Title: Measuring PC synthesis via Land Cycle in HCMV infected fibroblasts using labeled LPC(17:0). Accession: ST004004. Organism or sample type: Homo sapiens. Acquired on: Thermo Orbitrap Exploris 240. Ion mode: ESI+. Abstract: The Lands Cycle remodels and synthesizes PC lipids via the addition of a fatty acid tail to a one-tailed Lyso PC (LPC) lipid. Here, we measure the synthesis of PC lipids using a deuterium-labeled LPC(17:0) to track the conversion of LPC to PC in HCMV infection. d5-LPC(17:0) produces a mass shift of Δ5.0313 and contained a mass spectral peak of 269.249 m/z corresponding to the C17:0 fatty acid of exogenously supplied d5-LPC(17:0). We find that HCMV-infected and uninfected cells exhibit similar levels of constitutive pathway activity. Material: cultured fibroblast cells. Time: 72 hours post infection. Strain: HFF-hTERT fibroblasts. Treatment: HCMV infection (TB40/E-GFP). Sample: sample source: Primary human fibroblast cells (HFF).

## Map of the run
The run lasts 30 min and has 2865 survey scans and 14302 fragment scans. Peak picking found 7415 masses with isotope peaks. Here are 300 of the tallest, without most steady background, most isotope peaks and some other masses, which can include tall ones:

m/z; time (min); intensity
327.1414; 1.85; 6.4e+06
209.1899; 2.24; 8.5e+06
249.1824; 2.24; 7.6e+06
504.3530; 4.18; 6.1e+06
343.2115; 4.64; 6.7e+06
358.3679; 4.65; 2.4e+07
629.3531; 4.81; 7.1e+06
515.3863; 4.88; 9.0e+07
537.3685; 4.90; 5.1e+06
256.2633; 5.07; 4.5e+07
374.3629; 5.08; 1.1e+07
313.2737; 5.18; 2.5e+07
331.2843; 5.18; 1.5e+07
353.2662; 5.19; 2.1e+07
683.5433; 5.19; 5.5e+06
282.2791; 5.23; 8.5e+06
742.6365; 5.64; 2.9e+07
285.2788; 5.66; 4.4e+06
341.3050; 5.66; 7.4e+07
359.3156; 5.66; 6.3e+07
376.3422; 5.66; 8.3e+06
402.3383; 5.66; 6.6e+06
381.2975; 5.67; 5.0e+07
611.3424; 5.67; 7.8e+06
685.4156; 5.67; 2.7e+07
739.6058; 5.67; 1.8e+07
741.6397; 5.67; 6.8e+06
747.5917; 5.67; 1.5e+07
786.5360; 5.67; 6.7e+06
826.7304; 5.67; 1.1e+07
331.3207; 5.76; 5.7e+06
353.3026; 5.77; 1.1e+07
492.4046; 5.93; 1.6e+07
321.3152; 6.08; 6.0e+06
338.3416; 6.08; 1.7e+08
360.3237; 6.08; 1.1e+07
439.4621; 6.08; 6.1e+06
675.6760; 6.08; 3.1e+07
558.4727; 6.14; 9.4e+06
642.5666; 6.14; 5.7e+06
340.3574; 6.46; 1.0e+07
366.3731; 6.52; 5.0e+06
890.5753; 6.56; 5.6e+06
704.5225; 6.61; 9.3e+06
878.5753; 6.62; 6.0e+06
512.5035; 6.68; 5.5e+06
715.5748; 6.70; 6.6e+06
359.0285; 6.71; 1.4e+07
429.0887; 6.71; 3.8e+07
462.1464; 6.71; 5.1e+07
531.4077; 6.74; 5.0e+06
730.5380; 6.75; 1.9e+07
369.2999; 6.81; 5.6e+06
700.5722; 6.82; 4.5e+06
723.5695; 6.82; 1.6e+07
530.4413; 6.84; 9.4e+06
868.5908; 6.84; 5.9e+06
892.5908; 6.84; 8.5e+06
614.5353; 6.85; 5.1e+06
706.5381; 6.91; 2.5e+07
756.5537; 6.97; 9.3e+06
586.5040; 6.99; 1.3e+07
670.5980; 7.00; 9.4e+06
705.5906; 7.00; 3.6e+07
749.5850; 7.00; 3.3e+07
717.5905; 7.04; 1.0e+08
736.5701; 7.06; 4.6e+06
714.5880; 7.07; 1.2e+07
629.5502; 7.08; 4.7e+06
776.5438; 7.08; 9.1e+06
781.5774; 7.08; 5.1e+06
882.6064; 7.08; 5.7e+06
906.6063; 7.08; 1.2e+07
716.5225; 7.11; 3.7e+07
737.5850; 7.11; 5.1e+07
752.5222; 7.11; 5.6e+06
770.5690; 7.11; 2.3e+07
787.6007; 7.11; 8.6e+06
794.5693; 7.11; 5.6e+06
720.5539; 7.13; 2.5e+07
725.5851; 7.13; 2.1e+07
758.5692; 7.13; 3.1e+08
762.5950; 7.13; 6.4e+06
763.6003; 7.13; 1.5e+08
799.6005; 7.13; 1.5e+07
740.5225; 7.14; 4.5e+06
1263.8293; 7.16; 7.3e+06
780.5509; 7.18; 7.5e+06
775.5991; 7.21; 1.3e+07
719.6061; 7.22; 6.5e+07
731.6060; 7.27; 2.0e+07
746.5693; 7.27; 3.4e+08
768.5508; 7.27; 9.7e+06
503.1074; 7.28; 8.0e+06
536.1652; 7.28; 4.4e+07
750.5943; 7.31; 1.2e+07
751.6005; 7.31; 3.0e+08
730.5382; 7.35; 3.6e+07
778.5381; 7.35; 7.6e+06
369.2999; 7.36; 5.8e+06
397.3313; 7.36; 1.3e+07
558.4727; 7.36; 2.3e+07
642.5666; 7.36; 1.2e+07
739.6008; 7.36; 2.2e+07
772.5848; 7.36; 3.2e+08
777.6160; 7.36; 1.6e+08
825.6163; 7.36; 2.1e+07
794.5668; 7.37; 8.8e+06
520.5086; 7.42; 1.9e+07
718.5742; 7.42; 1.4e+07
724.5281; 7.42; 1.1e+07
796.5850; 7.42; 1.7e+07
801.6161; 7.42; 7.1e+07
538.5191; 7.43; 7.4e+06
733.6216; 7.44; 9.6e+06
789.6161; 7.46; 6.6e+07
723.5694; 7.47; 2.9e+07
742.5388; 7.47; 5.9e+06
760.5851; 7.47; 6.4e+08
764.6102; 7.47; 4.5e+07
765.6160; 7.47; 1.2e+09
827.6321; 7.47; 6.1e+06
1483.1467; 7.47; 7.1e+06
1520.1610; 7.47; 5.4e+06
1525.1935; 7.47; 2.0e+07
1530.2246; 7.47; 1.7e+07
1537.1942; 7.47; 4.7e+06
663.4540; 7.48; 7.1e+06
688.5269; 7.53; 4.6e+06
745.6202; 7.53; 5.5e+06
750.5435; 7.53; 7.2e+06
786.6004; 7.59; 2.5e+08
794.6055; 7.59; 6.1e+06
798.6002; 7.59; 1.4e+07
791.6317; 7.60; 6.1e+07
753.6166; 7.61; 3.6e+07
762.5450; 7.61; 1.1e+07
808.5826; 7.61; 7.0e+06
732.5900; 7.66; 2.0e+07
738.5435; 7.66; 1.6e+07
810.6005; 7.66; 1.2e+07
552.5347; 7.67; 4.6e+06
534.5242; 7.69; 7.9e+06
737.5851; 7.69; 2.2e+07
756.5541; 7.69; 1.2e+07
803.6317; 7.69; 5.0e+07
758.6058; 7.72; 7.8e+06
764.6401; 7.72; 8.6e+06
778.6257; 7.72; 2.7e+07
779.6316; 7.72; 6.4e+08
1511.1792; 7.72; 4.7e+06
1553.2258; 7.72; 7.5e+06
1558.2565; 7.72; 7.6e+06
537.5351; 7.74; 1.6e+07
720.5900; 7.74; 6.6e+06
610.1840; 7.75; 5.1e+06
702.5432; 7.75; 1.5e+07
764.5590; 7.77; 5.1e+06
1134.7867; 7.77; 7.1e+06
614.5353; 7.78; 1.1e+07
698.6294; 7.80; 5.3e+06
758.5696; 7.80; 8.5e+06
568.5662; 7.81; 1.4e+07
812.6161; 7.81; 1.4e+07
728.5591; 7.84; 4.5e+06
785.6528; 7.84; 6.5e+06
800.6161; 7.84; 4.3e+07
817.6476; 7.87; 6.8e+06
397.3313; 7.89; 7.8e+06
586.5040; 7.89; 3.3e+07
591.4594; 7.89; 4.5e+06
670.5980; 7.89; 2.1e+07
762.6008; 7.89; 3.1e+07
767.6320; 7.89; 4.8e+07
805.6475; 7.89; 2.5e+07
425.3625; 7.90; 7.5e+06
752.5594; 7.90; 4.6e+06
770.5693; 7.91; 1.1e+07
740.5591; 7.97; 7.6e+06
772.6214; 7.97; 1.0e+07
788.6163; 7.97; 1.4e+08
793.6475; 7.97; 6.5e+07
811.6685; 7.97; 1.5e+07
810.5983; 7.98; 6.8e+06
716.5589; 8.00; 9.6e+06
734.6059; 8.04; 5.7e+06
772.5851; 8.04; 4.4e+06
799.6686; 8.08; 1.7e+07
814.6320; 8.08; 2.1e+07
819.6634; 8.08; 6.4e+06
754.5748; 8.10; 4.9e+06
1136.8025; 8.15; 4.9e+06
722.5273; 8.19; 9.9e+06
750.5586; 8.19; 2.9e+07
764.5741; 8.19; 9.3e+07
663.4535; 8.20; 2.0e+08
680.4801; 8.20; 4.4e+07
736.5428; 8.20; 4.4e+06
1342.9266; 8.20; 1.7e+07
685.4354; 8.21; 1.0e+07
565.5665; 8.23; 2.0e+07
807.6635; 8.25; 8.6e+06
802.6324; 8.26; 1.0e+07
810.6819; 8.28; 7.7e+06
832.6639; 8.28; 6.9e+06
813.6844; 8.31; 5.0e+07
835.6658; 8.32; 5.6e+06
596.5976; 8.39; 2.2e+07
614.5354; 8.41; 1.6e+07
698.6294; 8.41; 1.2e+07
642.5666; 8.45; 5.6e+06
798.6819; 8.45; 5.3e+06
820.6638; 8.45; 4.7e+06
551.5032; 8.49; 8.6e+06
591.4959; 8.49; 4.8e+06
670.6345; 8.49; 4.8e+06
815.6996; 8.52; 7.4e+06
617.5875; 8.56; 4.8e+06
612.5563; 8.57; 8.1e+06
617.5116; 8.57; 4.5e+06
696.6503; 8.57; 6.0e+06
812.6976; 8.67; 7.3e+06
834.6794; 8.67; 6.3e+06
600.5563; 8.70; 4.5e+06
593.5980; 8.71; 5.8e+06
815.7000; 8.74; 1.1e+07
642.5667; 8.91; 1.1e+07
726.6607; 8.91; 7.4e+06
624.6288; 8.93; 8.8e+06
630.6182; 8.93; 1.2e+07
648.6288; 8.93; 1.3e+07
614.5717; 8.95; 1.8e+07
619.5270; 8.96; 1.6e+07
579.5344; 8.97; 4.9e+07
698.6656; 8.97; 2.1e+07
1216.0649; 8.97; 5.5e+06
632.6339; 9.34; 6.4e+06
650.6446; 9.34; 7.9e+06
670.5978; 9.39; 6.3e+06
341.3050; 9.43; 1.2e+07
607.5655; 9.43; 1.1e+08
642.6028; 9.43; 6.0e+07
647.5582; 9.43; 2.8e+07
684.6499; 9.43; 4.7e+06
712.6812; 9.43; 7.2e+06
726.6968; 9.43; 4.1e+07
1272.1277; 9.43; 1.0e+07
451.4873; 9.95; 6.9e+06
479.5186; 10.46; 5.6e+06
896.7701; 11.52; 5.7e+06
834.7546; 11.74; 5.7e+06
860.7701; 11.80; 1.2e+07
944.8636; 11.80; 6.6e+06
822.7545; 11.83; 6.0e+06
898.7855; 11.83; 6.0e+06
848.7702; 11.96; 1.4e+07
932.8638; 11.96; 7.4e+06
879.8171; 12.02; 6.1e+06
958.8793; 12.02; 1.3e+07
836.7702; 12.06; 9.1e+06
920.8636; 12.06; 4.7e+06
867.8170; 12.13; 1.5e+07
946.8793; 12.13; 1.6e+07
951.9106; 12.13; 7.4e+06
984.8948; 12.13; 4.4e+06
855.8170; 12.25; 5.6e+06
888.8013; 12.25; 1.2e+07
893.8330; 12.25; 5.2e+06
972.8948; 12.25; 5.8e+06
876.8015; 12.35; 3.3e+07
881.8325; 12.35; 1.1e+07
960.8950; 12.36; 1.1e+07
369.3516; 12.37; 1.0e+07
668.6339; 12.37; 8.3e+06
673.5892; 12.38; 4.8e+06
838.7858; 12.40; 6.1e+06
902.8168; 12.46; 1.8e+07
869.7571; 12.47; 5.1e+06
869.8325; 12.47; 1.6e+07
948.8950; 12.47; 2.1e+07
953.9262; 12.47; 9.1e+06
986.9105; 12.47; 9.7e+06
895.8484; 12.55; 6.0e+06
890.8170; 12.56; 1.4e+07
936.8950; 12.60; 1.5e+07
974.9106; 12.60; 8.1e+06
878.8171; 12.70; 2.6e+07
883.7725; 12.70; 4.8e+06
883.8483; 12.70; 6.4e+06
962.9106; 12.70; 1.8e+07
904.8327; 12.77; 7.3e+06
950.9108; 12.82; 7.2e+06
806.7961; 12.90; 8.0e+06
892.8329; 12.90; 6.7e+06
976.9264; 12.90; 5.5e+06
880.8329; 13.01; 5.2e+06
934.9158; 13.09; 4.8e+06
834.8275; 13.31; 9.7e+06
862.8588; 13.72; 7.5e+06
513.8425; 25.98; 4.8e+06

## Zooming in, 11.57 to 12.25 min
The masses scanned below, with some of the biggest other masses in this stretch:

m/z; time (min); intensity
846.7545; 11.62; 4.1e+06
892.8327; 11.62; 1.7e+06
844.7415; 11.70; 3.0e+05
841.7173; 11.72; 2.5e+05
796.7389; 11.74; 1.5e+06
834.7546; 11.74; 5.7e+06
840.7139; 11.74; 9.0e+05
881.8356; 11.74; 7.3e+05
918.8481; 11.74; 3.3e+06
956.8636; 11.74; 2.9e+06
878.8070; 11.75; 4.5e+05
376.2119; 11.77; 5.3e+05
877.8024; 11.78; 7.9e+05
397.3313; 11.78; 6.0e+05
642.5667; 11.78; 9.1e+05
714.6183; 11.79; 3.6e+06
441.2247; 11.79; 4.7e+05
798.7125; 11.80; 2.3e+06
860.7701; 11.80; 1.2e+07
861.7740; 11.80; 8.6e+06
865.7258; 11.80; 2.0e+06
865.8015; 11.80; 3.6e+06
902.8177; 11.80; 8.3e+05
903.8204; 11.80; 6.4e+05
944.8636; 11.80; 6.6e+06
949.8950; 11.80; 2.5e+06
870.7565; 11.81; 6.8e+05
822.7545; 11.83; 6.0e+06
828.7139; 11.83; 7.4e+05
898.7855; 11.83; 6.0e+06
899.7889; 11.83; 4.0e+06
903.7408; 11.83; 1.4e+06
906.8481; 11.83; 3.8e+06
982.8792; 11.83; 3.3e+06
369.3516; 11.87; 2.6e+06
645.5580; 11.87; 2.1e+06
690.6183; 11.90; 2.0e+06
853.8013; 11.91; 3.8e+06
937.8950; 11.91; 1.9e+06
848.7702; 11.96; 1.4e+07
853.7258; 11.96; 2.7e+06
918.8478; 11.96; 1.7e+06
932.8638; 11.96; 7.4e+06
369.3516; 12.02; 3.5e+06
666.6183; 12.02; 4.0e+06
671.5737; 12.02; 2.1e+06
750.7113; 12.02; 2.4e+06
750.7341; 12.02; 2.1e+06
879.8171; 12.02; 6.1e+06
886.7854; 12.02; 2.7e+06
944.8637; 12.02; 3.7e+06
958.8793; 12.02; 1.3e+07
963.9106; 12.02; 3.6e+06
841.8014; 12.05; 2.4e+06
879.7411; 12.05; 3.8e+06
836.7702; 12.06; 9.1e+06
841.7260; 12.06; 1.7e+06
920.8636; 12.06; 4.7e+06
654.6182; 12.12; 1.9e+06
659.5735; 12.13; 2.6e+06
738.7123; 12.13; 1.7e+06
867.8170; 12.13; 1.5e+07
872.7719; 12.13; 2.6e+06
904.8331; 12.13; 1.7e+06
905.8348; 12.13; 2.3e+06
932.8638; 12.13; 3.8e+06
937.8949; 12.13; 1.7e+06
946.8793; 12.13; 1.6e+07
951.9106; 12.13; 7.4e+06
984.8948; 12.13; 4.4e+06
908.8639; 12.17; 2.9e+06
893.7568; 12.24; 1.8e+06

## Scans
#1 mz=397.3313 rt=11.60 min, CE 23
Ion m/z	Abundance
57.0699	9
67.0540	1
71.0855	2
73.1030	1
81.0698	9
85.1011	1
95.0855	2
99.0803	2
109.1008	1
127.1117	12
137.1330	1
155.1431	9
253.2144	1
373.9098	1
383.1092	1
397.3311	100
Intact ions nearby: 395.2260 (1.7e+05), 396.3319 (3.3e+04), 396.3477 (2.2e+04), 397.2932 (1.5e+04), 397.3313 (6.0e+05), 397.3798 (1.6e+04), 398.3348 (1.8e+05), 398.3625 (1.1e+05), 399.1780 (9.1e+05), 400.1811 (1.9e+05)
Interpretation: Composition C24H45O4+; not identified further. Likely class: Fatty Acyls. May be an in-source fragment.
Peak formulas, by exact mass:
57.0699 = C4H9+
67.0540 = C5H7+
71.0855 = C5H11+
81.0698 = C6H9+
85.1011 = C6H13+
95.0855 = C7H11+
99.0803 = C6H11O+
109.1008 = C8H13+
127.1117 = C8H15O+
137.1330 = C10H17+
155.1431 = C10H19O+
397.3311 = C24H45O4+ precursor

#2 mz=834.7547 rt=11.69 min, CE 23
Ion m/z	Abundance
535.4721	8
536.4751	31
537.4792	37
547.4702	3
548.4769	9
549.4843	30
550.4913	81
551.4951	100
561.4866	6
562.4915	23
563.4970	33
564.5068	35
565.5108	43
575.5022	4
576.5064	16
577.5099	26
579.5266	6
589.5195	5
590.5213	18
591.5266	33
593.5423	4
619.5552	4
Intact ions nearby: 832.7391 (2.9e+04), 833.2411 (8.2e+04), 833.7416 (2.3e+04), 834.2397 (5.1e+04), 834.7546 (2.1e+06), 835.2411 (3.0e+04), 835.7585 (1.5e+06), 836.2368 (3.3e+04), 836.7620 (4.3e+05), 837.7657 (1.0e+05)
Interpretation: [M+NH4]+ of TG 49:2, C52H96O6 (rule-based lipid annotation). Sum composition; the individual chains are not resolved.
Peak formulas, by exact mass:
535.4721 = C34H63O4+
561.4866 = C36H65O4+
589.5195 = C38H69O4+

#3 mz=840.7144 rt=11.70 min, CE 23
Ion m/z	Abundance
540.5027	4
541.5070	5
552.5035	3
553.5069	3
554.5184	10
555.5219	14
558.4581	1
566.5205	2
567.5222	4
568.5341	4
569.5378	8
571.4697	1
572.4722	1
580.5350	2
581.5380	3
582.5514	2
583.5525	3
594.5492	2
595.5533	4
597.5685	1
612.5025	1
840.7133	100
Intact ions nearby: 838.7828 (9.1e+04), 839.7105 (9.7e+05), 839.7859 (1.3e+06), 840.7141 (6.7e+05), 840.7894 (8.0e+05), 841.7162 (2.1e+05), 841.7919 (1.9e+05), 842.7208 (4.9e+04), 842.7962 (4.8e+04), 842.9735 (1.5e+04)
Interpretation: Best ion formula, uncertain: C52H96NaO6+. The selected precursor is its M+1 isotope peak. The spectrum may be mixed.

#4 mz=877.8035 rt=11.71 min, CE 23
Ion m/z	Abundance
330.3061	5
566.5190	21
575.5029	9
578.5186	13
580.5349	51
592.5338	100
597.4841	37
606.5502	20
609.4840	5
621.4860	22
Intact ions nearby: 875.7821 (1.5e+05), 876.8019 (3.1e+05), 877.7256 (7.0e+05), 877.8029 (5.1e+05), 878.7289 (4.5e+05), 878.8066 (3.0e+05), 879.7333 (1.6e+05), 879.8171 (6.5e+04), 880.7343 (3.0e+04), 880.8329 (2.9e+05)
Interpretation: Best ion formula, uncertain: C55H106NO6+. The selected precursor is its M+1 isotope peak. The spectrum may be mixed.

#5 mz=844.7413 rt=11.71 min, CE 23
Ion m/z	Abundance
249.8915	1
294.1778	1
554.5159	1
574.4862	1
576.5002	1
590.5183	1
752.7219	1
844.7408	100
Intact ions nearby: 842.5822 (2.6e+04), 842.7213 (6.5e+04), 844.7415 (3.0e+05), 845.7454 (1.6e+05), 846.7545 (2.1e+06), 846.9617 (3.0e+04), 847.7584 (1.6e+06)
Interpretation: Composition C53H98NO6+; not identified further. This scan alone may not settle the call.

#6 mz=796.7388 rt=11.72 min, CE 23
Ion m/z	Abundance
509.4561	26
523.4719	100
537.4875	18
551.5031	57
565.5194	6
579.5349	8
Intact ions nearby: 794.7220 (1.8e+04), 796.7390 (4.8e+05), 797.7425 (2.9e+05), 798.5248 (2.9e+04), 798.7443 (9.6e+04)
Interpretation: Level 3: TG 46:0 | C49H94O6 | [M+NH4]+.
Peak formulas, by exact mass:
509.4561 = C32H61O4+
523.4719 = C33H63O4+
537.4875 = C34H65O4+
551.5031 = C35H67O4+
565.5194 = C36H69O4+
579.5349 = C37H71O4+

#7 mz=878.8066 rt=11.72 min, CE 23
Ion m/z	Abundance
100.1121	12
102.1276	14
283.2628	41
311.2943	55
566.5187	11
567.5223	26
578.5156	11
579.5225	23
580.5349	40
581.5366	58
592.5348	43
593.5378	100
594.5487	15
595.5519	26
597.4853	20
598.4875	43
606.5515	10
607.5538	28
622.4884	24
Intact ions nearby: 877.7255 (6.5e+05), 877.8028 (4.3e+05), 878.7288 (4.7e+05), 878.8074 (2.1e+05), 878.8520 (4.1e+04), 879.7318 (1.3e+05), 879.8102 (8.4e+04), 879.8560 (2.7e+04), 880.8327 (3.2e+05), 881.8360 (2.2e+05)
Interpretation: No annotation. The spectrum may be mixed.

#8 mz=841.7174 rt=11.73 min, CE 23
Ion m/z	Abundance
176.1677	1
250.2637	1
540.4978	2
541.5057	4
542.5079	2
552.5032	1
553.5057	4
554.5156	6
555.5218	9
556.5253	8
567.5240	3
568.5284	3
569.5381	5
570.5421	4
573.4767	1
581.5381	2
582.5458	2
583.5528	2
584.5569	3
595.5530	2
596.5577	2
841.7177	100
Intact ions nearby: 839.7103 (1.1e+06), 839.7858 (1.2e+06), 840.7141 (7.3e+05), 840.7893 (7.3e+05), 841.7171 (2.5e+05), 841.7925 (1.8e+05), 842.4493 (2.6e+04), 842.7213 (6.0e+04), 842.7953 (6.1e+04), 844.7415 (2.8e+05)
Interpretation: Best ion formula, uncertain: C52H96NaO6+. The selected precursor is its M+2 isotope peak.

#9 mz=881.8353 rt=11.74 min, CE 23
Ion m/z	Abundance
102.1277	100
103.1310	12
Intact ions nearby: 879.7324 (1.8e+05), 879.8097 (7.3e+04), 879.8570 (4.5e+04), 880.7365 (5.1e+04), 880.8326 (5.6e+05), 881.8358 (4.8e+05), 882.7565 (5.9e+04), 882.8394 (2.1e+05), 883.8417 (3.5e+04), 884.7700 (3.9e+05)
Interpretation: Best ion formula, uncertain: C55H110NO6+. The selected precursor is its M+1 isotope peak.

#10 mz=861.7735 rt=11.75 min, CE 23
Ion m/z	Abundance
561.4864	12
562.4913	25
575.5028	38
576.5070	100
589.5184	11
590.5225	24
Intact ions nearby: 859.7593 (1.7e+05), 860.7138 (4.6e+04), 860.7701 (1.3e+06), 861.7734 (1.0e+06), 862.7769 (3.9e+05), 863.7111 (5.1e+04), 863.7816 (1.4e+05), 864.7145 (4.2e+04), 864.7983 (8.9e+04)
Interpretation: Composition C54H102NO6+; not identified further. The selected precursor is its M+1 isotope peak.

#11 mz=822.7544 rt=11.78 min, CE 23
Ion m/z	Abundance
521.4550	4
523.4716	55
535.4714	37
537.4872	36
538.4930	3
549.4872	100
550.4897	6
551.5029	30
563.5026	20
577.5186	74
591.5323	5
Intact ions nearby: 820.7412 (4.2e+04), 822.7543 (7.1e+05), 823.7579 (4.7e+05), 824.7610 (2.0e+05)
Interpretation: triacylglycerol; TG 48:1; C51H96O6; [M+NH4]+.
Peak formulas, by exact mass:
523.4716 = C33H63O4+
535.4714 = C34H63O4+
537.4872 = C34H65O4+
549.4872 = C35H65O4+
551.5029 = C35H67O4+
563.5026 = C36H67O4+
577.5186 = C37H69O4+

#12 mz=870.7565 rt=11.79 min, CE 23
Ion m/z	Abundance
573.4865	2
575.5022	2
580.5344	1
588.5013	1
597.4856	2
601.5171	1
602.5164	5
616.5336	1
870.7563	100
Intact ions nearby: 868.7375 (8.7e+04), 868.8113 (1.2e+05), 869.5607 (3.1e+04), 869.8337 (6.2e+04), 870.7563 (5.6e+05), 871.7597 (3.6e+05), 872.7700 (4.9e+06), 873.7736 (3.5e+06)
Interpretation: Lipid: TG 52:5 (C55H96O6, [M+NH4]+).
Peak formulas, by exact mass:
573.4865 = C37H65O4+
575.5022 = C37H67O4+
601.5171 = C39H69O4+
870.7563 = C55H100NO6+ precursor

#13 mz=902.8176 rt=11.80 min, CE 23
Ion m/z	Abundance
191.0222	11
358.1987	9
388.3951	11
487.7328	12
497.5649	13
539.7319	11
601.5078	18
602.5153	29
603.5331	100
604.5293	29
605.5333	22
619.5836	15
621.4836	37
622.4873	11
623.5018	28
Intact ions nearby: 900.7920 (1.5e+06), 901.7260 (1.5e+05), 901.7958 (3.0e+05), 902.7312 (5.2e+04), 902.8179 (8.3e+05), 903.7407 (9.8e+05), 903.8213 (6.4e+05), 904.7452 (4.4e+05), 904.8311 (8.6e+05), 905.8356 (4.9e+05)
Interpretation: Composition C57H108NO6+; not identified further. Likely class: Glycerolipids.
Peak formulas, by exact mass:
601.5078 = C38H67NO4+•
602.5153 = C38H68NO4+
603.5331 = C39H71O4+
604.5293 = C38H70NO4+

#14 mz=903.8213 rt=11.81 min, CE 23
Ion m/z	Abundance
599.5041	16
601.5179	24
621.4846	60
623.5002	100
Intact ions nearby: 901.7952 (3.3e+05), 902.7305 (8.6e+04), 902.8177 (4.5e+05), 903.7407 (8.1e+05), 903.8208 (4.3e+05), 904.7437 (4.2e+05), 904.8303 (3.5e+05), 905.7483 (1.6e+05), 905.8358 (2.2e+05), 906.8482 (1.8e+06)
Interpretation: Composition C57H108NO6+; not identified further. The selected precursor is its M+1 isotope peak. The spectrum may be mixed.

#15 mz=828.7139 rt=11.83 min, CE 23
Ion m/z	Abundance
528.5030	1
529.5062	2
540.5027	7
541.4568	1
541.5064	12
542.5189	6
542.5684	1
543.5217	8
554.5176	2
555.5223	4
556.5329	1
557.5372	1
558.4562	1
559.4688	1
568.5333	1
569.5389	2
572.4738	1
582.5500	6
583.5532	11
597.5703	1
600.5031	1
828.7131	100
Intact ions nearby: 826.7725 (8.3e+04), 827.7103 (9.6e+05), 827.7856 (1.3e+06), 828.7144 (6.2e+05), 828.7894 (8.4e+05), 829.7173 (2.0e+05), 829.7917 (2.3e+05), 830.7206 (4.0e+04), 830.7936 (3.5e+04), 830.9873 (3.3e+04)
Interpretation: Best ion formula, uncertain: C51H96NaO6+. The selected precursor is its M+1 isotope peak. The spectrum may be mixed.

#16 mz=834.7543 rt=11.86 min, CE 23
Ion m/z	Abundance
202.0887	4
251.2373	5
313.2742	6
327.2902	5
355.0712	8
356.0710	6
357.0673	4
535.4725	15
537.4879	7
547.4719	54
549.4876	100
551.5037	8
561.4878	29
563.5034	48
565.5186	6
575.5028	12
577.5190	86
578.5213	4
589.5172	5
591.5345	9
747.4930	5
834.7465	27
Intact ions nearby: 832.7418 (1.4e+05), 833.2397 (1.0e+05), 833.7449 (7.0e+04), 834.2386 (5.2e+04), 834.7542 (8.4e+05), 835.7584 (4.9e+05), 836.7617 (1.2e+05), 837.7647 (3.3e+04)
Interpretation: triacylglycerol; TG 49:2; C52H96O6; [M+NH4]+.
Peak formulas, by exact mass:
251.2373 = C17H31O+
313.2742 = C19H37O3+
327.2902 = C20H39O3+
535.4725 = C34H63O4+
537.4879 = C34H65O4+
547.4719 = C35H63O4+
549.4876 = C35H65O4+
551.5037 = C35H67O4+
561.4878 = C36H65O4+
563.5034 = C36H67O4+
565.5186 = C36H69O4+
575.5028 = C37H67O4+
577.5190 = C37H69O4+
589.5172 = C38H69O4+
591.5345 = C38H71O4+
834.7465 = C52H100NO6+ precursor

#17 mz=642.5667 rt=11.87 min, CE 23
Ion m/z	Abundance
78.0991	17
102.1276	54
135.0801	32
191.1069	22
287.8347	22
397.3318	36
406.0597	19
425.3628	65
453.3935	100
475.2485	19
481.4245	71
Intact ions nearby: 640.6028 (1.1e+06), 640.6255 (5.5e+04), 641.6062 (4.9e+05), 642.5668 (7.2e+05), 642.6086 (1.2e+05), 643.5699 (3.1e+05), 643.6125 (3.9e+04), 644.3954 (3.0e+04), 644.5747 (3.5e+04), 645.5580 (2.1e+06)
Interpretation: Composition C38H76NO6+; not identified further. Likely class: Glycerolipids.
Peak formulas, by exact mass:
135.0801 = C9H11O+
191.1069 = C12H15O2+
397.3318 = C24H45O4+
425.3628 = C26H49O4+
453.3935 = C28H53O4+ loss of C10H23NO2
481.4245 = C30H57O4+ loss of C8H19NO2

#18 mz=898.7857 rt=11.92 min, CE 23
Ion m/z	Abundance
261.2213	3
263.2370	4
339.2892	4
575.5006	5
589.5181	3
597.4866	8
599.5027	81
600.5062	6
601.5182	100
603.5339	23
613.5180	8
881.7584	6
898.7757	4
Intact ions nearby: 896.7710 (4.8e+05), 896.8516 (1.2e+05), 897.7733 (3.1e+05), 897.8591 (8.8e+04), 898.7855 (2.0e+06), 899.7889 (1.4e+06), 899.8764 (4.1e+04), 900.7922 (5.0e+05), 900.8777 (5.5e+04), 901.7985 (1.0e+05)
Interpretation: Lipid: TG 54:5 (C57H100O6, [M+NH4]+).
Peak formulas, by exact mass:
263.2370 = C18H31O+
597.4866 = C39H65O4+
599.5027 = C39H67O4+
601.5182 = C39H69O4+
603.5339 = C39H71O4+
613.5180 = C40H69O4+
881.7584 = C57H101O6+ loss of NH3
898.7757 = C57H104NO6+ precursor

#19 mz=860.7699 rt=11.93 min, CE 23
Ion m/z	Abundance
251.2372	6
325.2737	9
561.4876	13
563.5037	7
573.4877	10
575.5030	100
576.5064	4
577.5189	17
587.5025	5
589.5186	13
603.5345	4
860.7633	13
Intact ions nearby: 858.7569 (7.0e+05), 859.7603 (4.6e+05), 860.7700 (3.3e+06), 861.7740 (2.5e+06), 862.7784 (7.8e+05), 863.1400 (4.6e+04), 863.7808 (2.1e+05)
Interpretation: Level 3: TG 51:3 | C54H98O6 | [M+NH4]+.
Peak formulas, by exact mass:
251.2372 = C17H31O+
325.2737 = C20H37O3+
561.4876 = C36H65O4+
563.5037 = C36H67O4+
573.4877 = C37H65O4+
575.5030 = C37H67O4+
577.5189 = C37H69O4+
587.5025 = C38H67O4+
589.5186 = C38H69O4+
860.7633 = C54H102NO6+ precursor

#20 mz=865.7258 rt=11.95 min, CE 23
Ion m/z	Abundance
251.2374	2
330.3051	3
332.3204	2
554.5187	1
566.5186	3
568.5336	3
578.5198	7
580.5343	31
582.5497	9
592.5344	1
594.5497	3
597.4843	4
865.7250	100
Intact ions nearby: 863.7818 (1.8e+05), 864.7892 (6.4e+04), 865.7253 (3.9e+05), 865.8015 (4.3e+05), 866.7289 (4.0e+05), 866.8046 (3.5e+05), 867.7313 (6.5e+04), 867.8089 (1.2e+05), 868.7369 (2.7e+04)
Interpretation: Appears at about the same time as scan 19, and the two masses fit one molecule, C54H98O6, as [M+NH4]+ there and [M+Na]+ here. So this ion is probably C54H98NaO6+.

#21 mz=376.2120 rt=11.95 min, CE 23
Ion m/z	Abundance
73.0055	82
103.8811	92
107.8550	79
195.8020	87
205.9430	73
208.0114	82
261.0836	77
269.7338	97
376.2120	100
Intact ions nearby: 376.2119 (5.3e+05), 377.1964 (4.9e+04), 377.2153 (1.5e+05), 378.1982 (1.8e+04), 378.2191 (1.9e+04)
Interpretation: Best ion formula, uncertain: C21H30NO5+. This scan alone may not settle the call. Some main peaks are unassigned, so the spectrum may be mixed.

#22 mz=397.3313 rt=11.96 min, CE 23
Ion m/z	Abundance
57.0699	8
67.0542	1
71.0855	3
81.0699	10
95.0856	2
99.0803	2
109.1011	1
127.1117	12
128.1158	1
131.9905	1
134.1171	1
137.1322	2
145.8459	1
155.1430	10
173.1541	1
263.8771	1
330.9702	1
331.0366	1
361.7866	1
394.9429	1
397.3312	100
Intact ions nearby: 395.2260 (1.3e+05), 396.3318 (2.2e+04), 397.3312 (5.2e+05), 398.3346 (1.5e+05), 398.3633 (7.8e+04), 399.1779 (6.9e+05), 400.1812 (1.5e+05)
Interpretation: Composition C24H45O4+; not identified further. Likely class: Fatty Acyls. May be an in-source fragment.
Peak formulas, by exact mass:
57.0699 = C4H9+
67.0542 = C5H7+
71.0855 = C5H11+
81.0699 = C6H9+
95.0856 = C7H11+
99.0803 = C6H11O+
109.1011 = C8H13+
127.1117 = C8H15O+
137.1322 = C10H17+
155.1430 = C10H19O+
173.1541 = C10H21O2+
397.3312 = C24H45O4+ precursor

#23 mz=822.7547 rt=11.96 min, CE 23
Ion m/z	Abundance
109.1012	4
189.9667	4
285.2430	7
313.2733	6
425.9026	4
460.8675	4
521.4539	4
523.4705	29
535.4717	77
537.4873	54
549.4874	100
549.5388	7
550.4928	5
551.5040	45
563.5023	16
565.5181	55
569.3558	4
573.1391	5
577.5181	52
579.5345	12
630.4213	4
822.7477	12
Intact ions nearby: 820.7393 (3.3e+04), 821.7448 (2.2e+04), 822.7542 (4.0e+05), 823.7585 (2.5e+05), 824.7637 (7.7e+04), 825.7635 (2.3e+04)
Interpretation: [M+NH4]+ of TG 48:1, C51H96O6 (rule-based lipid annotation).
Peak formulas, by exact mass:
109.1012 = C8H13+
285.2430 = C17H33O3+
313.2733 = C19H37O3+
523.4705 = C33H63O4+
535.4717 = C34H63O4+
537.4873 = C34H65O4+
549.4874 = C35H65O4+
551.5040 = C35H67O4+
563.5023 = C36H67O4+
565.5181 = C36H69O4+
577.5181 = C37H69O4+
579.5345 = C37H71O4+
822.7477 = C51H100NO6+ precursor

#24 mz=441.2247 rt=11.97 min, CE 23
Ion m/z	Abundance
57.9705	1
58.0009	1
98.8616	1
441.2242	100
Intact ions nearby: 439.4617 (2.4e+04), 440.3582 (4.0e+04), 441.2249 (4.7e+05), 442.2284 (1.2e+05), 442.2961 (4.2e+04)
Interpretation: Best ion formula, uncertain: C24H34NaO6+. Another ion of the same compound would help confirm this.

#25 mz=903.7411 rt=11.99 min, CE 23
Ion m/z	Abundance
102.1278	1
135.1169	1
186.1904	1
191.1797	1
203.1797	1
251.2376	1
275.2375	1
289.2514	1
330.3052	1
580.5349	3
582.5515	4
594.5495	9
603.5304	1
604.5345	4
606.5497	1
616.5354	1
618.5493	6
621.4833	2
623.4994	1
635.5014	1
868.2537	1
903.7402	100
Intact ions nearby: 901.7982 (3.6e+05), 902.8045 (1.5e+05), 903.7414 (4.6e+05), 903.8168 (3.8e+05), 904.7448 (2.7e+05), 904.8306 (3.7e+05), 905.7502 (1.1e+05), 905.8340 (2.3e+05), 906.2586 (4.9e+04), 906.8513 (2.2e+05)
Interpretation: Elutes with scan 18, and together they fit one molecule, C57H100O6, as [M+NH4]+ there and [M+Na]+ here. The ion is then C57H100NaO6+.

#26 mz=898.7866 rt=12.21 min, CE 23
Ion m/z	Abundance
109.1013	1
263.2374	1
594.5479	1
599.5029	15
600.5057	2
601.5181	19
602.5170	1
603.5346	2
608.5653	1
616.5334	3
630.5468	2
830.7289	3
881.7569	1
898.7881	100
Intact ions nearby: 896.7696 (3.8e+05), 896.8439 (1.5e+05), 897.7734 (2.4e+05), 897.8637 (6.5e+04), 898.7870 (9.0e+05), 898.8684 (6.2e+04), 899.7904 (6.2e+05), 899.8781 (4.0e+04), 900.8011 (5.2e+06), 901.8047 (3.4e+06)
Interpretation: Lipid: TG 54:5 (C57H100O6, [M+NH4]+). Sum composition; the individual chains are not resolved.
Peak formulas, by exact mass:
263.2374 = C18H31O+
599.5029 = C39H67O4+
601.5181 = C39H69O4+
603.5346 = C39H71O4+
630.5468 = C40H72NO4+
881.7569 = C57H101O6+ loss of NH3
898.7881 = C57H104NO6+ precursor

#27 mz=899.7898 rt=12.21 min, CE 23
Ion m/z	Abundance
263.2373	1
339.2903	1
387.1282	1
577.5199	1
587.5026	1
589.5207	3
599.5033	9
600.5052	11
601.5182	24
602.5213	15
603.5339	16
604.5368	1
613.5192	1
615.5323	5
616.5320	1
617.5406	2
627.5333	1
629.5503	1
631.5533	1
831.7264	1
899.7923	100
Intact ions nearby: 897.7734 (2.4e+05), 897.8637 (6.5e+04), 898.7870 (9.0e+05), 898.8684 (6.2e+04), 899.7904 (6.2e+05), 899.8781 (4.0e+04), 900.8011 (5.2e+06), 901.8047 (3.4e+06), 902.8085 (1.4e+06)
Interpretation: Best ion formula, uncertain: C57H104NO6+.

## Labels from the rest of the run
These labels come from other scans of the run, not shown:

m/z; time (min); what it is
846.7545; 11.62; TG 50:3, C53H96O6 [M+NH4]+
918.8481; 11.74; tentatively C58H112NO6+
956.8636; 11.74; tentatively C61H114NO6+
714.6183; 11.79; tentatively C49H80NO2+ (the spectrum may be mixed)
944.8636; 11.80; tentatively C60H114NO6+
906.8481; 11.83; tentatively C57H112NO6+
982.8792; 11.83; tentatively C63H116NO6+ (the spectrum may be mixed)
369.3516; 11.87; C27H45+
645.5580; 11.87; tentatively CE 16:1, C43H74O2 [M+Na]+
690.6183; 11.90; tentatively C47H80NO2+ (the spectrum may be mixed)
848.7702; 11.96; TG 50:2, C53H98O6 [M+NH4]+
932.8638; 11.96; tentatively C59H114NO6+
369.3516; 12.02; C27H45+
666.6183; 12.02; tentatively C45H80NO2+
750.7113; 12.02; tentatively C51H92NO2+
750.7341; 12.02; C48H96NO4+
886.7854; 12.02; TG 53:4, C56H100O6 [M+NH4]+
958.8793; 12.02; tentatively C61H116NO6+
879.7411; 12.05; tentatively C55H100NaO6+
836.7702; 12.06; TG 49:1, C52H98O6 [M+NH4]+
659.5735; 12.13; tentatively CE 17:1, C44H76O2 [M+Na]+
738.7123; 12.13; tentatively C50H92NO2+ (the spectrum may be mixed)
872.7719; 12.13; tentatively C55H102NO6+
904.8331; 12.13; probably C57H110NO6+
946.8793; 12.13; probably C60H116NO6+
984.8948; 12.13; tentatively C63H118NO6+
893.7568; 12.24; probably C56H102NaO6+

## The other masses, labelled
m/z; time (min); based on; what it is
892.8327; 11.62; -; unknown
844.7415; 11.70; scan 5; probably C53H98NO6+
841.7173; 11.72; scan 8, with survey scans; probably an isotope peak of 839.7103
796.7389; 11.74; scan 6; TG 46:0, C49H94O6 [M+NH4]+
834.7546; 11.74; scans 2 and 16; TG 49:2, C52H96O6 [M+NH4]+
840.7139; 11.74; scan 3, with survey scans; probably an isotope peak of 839.7103
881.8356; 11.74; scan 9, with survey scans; probably an isotope peak of 880.8328
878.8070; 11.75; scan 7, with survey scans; probably an isotope peak of 877.8024
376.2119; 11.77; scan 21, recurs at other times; tentatively C21H30NO5+ (the spectrum may be mixed) (perhaps background, or a peak's tail)
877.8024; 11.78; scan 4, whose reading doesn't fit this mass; unknown
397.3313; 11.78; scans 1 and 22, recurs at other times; C24H45O4+ (perhaps background, or a peak's tail)
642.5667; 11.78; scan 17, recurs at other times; C38H76NO6+ (perhaps background, or a peak's tail)
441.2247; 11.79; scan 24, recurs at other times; tentatively C24H34NaO6+ (perhaps background, or a peak's tail)
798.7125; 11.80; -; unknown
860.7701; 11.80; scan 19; TG 51:3, C54H98O6 [M+NH4]+
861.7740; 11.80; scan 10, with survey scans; probably an isotope peak of 860.7701
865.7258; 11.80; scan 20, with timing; probably [M+Na]+ of the molecule that gives 860.7701 (TG 51:3)
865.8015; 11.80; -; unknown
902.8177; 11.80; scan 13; C57H108NO6+
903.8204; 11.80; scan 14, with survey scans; probably an isotope peak of 902.8177
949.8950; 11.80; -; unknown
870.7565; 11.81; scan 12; TG 52:5, C55H96O6 [M+NH4]+
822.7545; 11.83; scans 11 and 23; TG 48:1, C51H96O6 [M+NH4]+
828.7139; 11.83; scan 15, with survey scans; probably an isotope peak of 827.7101
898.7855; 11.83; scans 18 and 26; TG 54:5, C57H100O6 [M+NH4]+
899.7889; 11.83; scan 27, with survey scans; probably an isotope peak of 898.7855
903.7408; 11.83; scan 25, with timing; probably [M+Na]+ of the molecule that gives 898.7855 (TG 54:5)
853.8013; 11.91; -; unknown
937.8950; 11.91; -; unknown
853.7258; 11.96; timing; probably [M+Na]+ of the molecule that gives 848.7702 (TG 50:2)
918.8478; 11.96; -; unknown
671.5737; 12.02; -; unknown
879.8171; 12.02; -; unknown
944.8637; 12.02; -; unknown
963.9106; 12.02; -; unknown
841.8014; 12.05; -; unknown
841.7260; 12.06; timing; probably [M+Na]+ of the molecule that gives 836.7702 (TG 49:1)
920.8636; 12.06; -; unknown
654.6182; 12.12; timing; probably [M+NH4]+ of the molecule that gives 659.5735 (tentatively CE 17:1)
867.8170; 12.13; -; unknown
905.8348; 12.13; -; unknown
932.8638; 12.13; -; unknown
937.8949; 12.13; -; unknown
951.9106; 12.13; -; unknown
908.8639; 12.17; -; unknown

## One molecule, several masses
- At 11.80 min, 2 masses probably come from one molecule, TG 51:3 (C54H98O6): 860.7701 [M+NH4]+ and 865.7258 [M+Na]+.
- At 11.83 min, 2 masses probably come from one molecule, TG 54:5 (C57H100O6): 898.7855 [M+NH4]+ and 903.7408 [M+Na]+.
- At 11.96 min, 2 masses probably come from one molecule, TG 50:2 (C53H98O6): 848.7702 [M+NH4]+ and 853.7258 [M+Na]+.
- At 12.06 min, 2 masses probably come from one molecule, TG 49:1 (C52H98O6): 836.7702 [M+NH4]+ and 841.7260 [M+Na]+.
- At 12.13 min, 2 masses probably come from one molecule, tentatively CE 17:1 (C44H76O2): 659.5735 [M+Na]+ and 654.6182 [M+NH4]+.